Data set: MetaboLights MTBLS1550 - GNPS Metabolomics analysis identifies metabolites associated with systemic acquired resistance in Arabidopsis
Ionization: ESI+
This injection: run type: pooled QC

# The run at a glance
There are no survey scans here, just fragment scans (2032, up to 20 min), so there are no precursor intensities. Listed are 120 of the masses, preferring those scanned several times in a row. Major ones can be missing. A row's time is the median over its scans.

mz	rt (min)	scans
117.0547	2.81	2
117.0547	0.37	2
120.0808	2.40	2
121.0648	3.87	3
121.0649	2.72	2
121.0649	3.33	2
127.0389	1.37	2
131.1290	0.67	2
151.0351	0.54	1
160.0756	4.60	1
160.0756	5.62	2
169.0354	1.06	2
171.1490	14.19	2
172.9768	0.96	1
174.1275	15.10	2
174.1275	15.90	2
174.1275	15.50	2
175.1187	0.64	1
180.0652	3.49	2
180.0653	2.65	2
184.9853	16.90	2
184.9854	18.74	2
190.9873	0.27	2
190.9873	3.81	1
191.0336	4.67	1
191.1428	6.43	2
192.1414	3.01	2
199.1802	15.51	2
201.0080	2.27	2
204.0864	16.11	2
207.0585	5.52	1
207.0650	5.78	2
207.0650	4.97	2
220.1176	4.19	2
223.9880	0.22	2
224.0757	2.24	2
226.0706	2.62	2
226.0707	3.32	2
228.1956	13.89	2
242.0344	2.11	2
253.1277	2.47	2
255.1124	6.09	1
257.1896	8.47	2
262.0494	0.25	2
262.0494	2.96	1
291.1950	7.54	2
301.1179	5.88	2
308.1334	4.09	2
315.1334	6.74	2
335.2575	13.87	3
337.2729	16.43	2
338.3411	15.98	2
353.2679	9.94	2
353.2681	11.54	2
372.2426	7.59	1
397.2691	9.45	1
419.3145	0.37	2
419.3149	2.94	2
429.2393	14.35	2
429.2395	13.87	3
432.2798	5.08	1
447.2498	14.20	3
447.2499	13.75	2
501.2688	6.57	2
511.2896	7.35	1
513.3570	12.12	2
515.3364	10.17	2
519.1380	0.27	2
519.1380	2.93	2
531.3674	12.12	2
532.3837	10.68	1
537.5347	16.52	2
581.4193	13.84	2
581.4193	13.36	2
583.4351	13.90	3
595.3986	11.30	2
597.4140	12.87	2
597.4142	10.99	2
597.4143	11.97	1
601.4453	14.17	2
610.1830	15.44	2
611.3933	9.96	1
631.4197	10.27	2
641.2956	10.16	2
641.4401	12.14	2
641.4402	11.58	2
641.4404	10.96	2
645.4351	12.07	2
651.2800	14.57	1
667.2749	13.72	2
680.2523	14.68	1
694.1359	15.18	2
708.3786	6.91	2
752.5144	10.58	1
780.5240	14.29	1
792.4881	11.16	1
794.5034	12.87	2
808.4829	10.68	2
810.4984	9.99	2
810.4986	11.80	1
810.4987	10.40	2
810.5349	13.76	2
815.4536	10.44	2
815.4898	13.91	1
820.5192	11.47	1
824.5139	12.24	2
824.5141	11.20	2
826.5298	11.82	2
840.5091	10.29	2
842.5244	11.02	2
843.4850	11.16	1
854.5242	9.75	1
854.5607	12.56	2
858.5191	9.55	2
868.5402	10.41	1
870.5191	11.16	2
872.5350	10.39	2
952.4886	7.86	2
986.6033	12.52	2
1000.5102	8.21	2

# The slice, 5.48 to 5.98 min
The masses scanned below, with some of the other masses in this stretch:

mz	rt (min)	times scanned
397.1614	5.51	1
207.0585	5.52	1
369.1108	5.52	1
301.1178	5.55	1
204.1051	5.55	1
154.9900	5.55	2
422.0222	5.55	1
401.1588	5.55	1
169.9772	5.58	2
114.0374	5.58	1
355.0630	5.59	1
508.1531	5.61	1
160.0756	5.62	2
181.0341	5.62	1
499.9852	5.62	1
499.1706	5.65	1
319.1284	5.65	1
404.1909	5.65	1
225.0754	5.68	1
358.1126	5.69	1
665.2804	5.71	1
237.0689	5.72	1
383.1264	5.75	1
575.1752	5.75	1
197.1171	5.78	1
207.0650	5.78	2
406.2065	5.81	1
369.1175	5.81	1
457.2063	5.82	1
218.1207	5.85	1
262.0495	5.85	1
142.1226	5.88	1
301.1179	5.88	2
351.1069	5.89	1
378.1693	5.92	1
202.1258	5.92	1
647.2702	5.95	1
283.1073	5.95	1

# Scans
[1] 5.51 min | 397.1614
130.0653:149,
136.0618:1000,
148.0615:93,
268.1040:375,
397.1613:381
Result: C19H21N6O4+; most likely C19H20N6O4 as [M+H]+. No structure assigned. (p = 1.00). Class: Purine nucleosides.
Assigned peaks: m/z 130.0653 C9H8N+; m/z 136.0618 C5H6N5+; m/z 268.1040 C10H14N5O4+; m/z 397.1613 C19H21N6O4+ precursor
Chance of each structure for C19H20N6O4 [M+H]+: OCC1OC(n2cnc3c(NCc4c[nH]c5ccccc45)ncnc32)C(O)C1O (in silico) (0.22); something else (0.78)

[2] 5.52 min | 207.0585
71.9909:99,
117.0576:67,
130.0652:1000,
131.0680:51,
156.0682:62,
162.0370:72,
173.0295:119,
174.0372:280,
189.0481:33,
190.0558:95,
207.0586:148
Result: Ion formula C10H11N2OS+; adduct and structure open. (p = 1.00). Class: Indoles and derivatives.
Assigned peaks: m/z 71.9909 C2H2NS+; m/z 130.0652 C9H8N+; m/z 162.0370 C9H8NS+; m/z 173.0295 C10H7NS+•; m/z 207.0586 C10H11N2OS+ precursor

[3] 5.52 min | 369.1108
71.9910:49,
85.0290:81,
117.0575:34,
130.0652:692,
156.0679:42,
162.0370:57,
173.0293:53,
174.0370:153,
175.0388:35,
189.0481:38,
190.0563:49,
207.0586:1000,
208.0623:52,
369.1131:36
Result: [M+H]+ of C16H20N2O6S, probably 3-Indolylmethyldesulfoglucosinolate, OCC1OC(SC(Cc2c[nH]c3ccccc23)=NO)C(O)C(O)C1O. (p = 0.78).
Assigned peaks: m/z 71.9910 C2H2NS+; m/z 85.0290 C4H5O2+; m/z 130.0652 C9H8N+ indolylmethyl (quinolinium); m/z 162.0370 C9H8NS+; m/z 174.0370 C10H8NS+; m/z 207.0586 C10H11N2OS+; m/z 369.1131 C16H21N2O6S+ precursor
Chance of each structure for C16H20N2O6S [M+H]+: 3-Indolylmethyldesulfoglucosinolate, OCC1OC(SC(Cc2c[nH]c3ccccc23)=NO)C(O)C(O)C1O (0.78); something else (0.22)

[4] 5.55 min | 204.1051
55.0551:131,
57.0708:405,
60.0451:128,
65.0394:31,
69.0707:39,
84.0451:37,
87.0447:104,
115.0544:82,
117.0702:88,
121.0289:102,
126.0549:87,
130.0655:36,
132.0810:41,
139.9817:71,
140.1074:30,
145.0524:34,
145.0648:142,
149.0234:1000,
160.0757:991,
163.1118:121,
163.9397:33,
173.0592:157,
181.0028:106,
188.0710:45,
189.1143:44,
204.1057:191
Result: Tentative composition C9H18NO2S+. The call may need more than this one scan. Much of the strong signal is not assigned to this ion.

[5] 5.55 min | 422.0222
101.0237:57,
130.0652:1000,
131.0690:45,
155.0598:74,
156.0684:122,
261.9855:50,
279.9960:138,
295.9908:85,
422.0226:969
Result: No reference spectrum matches. No confident formula. Fragments with one fitting formula: 130.0652 C9H8N+, 101.0237 C4H5O3+.

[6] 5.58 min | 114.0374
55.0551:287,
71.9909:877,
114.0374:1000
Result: Ion formula C5H8NS+; adduct and structure open. Possibly formed in the source. (p = 1.00).
Assigned peaks: m/z 55.0551 C4H7+; m/z 71.9909 C2H2NS+; m/z 114.0374 C5H8NS+ precursor

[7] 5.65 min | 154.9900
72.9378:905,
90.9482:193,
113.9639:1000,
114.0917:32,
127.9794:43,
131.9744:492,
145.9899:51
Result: Reads as inorganic or metal-containing ion. (p = 0.80)

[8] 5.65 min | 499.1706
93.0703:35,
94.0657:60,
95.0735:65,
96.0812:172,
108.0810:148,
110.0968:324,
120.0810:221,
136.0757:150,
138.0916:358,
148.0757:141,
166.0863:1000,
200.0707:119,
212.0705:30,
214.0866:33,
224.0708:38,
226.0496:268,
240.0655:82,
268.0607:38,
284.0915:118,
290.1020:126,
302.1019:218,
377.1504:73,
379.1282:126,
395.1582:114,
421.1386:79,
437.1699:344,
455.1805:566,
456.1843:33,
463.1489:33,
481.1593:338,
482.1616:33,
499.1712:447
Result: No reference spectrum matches. No confident formula. Fragments with one fitting formula: 138.0916 C8H12NO+, 136.0757 C8H10NO+, 120.0810 C8H10N+, 110.0968 C7H12N+, 108.0810 C7H10N+, 96.0812 C6H10N+, 94.0657 C6H8N+.

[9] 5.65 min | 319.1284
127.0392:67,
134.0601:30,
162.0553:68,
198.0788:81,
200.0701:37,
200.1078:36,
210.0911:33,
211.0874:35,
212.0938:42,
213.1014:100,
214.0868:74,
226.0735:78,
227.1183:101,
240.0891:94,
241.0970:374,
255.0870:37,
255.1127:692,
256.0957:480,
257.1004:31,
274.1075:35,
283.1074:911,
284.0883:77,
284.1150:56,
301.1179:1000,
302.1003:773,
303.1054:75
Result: Ion formula C16H19N2O5+; adduct and structure open. (p = 0.99).
Assigned peaks: m/z 127.0392 C6H7O3+; m/z 162.0553 C9H8NO2+; m/z 214.0868 C13H12NO2+; m/z 227.1183 C14H15N2O+; m/z 241.0970 C14H13N2O2+; m/z 255.1127 C15H15N2O2+; m/z 283.1074 C16H15N2O3+; m/z 301.1179 C16H17N2O4+
Chance of each structure for C16H18N2O5 [M+H]+: C=CC1=C(C)C(=O)NC1(O)C=C1NC(=O)C(CCC(=O)O)=C1C (0.18); C=CC1=C(C)C(O)(C=C2NC(=O)C(CCC(=O)O)=C2C)NC1=O (0.07); C=CC1=C(C)C(=O)NC1=CC1(O)NC(=O)C(CCC(=O)O)=C1C (0.06); C=CC1=C(C)C(=CC2(O)NC(=O)C(CCC(=O)O)=C2C)NC1=O (0.04); something else (0.65)

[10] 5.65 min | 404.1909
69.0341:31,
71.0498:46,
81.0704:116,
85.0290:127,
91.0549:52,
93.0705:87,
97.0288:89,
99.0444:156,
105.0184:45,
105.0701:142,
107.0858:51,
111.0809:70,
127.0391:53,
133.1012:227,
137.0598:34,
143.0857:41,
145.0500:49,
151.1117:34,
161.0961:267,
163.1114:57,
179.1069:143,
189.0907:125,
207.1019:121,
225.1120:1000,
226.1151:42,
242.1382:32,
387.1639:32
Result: C18H30NO9+; most likely C18H26O9 as [M+NH4]+. No structure assigned. (p = 0.98).
Assigned peaks: m/z 71.0498 C4H7O+; m/z 81.0704 C6H9+; m/z 85.0290 C4H5O2+; m/z 91.0549 C7H7+; m/z 93.0705 C7H9+; m/z 97.0288 C5H5O2+; m/z 99.0444 C5H7O2+; m/z 105.0184 C3H5O4+; m/z 105.0701 C8H9+; m/z 107.0858 C8H11+; m/z 111.0809 C7H11O+; m/z 127.0391 C6H7O3+; m/z 133.1012 C10H13+; m/z 143.0857 C11H11+; m/z 145.0500 C6H9O4+; m/z 161.0961 C11H13O+; m/z 163.1114 C11H15O+; m/z 179.1069 C11H15O2+; m/z 189.0907 C12H13O2+; m/z 207.1019 C12H15O3+; m/z 225.1120 C12H17O4+

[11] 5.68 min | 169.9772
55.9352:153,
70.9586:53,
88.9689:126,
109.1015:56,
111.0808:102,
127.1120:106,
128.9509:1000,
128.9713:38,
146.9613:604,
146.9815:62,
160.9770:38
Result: Reads as inorganic or metal-containing ion. (p = 0.80)

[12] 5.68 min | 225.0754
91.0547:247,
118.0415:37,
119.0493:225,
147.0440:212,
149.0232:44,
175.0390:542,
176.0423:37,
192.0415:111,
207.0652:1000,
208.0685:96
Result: Level 2: Sinapic acid | C11H12O5 | [M+H]+ | COc1cc(C=CC(=O)O)cc(OC)c1O.
Assigned peaks: m/z 91.0547 C7H7+ benzyl/tropylium; m/z 119.0493 C8H7O+; m/z 147.0440 C9H7O2+ coumaroyl acylium; m/z 149.0232 C8H5O3+; m/z 175.0390 C10H7O3+; m/z 192.0415 C10H8O4+•; m/z 207.0652 C11H11O4+

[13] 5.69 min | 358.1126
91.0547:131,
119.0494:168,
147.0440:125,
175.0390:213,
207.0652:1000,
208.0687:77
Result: [M+NH4]+ of C15H16O9; best candidate, uncertain: Sinapoyl malate, COc1cc(C=CC(=O)OC(CC(=O)O)C(=O)O)cc(OC)c1O. (p = 0.53).
Assigned peaks: m/z 91.0547 C7H7+; m/z 119.0494 C8H7O+; m/z 147.0440 C9H7O2+; m/z 175.0390 C10H7O3+; m/z 207.0652 C11H11O4+
Chance of each structure: Sinapoyl malate, COc1cc(C=CC(=O)OC(CC(=O)O)C(=O)O)cc(OC)c1O as [M+NH4]+ (0.53); COc1cc(C=CC(=O)OCCOCCO[N+](=O)[O-])cc(OC)c1O as [M+H]+ (in silico) (0.04); something else (0.43)

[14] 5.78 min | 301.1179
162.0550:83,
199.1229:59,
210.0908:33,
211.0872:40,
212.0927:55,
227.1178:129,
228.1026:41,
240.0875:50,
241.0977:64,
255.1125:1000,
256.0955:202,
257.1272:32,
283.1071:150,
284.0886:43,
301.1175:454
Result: C16H17N2O4+; most likely C16H16N2O4 as [M+H]+. No structure assigned. (p = 0.82).
Assigned peaks: m/z 162.0550 C9H8NO2+; m/z 199.1229 C13H15N2+; m/z 211.0872 C13H11N2O+; m/z 212.0927 C10H14NO4+; m/z 227.1178 C14H15N2O+; m/z 228.1026 C14H14NO2+; m/z 241.0977 C14H13N2O2+; m/z 255.1125 C15H15N2O2+; m/z 301.1175 C16H17N2O4+ precursor
Chance of each structure for C16H16N2O4 [M+H]+: C=CC1=C(C)C(=CC2=C(C)C(=CCC(=O)O)C(=O)N2)NC1=O (in silico) (0.05); C=CC1=C(C)C(=O)NC1=CC1=C(C)C(=CCC(=O)O)C(=O)N1 (in silico) (0.05); something else (0.90)

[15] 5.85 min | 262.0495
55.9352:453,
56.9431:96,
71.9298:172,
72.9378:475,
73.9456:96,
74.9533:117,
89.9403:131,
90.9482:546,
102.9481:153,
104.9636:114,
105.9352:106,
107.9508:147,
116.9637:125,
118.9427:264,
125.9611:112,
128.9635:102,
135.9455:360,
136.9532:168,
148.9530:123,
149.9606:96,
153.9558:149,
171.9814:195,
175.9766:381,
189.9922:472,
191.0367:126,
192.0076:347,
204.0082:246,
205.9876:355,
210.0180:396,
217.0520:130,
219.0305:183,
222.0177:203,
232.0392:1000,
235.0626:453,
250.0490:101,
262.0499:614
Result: Reads as inorganic or metal-containing ion. (p = 0.80)

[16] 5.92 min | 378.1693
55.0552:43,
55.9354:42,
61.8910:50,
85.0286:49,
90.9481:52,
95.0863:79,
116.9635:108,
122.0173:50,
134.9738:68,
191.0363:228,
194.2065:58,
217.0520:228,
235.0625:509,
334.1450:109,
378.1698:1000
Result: Likely iron adduct ion: FeC16H34O6+. (p = 0.83)

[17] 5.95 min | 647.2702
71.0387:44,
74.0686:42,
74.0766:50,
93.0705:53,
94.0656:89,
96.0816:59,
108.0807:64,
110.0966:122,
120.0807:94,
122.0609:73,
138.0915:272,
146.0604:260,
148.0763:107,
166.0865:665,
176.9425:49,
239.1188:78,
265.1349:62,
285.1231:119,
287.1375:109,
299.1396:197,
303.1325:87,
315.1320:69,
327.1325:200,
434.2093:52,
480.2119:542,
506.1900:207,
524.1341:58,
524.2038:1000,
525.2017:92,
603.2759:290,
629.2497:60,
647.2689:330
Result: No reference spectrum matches. No confident formula. Fragments with one fitting formula: 138.0915 C8H12NO+, 120.0807 C8H10N+, 110.0966 C7H12N+, 108.0807 C7H10N+, 94.0656 C6H8N+, 93.0705 C7H9+.

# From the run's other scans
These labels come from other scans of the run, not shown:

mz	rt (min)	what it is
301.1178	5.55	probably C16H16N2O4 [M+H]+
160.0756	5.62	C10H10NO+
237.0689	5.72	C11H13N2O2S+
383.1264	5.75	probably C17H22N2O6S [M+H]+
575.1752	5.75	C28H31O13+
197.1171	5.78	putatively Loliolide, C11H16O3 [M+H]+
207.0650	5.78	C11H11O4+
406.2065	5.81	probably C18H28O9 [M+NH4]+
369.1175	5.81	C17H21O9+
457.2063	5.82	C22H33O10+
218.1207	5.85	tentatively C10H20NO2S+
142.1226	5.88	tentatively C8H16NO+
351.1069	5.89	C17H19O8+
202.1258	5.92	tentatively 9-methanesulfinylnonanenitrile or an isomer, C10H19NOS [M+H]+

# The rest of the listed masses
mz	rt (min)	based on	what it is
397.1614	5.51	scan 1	probably C19H20N6O4 [M+H]+
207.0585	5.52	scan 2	C10H11N2OS+
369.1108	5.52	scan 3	likely 3-Indolylmethyldesulfoglucosinolate, C16H20N2O6S [M+H]+
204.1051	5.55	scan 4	tentatively C9H18NO2S+ (the spectrum may be mixed)
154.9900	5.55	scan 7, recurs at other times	probably an inorganic or metal-containing ion (perhaps background, or a peak's tail)
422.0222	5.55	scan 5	unlabelled
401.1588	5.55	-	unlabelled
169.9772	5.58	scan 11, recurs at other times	probably an inorganic or metal-containing ion (perhaps background, or a peak's tail)
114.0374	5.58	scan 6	C5H8NS+
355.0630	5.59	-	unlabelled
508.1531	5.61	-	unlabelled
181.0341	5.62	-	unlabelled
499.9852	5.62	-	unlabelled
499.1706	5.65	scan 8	unlabelled
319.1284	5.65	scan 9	C16H19N2O5+
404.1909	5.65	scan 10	probably C18H26O9 [M+NH4]+
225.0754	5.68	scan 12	putatively Sinapic acid, C11H12O5 [M+H]+
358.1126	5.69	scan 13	tentatively Sinapoyl malate, C15H16O9 [M+NH4]+
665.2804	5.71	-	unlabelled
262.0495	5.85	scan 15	probably an inorganic or metal-containing ion
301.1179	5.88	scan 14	probably C16H16N2O4 [M+H]+
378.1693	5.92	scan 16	probably an iron adduct ion
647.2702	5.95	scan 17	unlabelled
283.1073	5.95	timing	probably [M+H-H2O]+ of the molecule that gives 301.1179 (C16H16N2O4)

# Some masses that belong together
- At 5.88 min, 2 masses probably come from one molecule, C16H16N2O4: 301.1179 [M+H]+ and 283.1073 [M+H-H2O]+.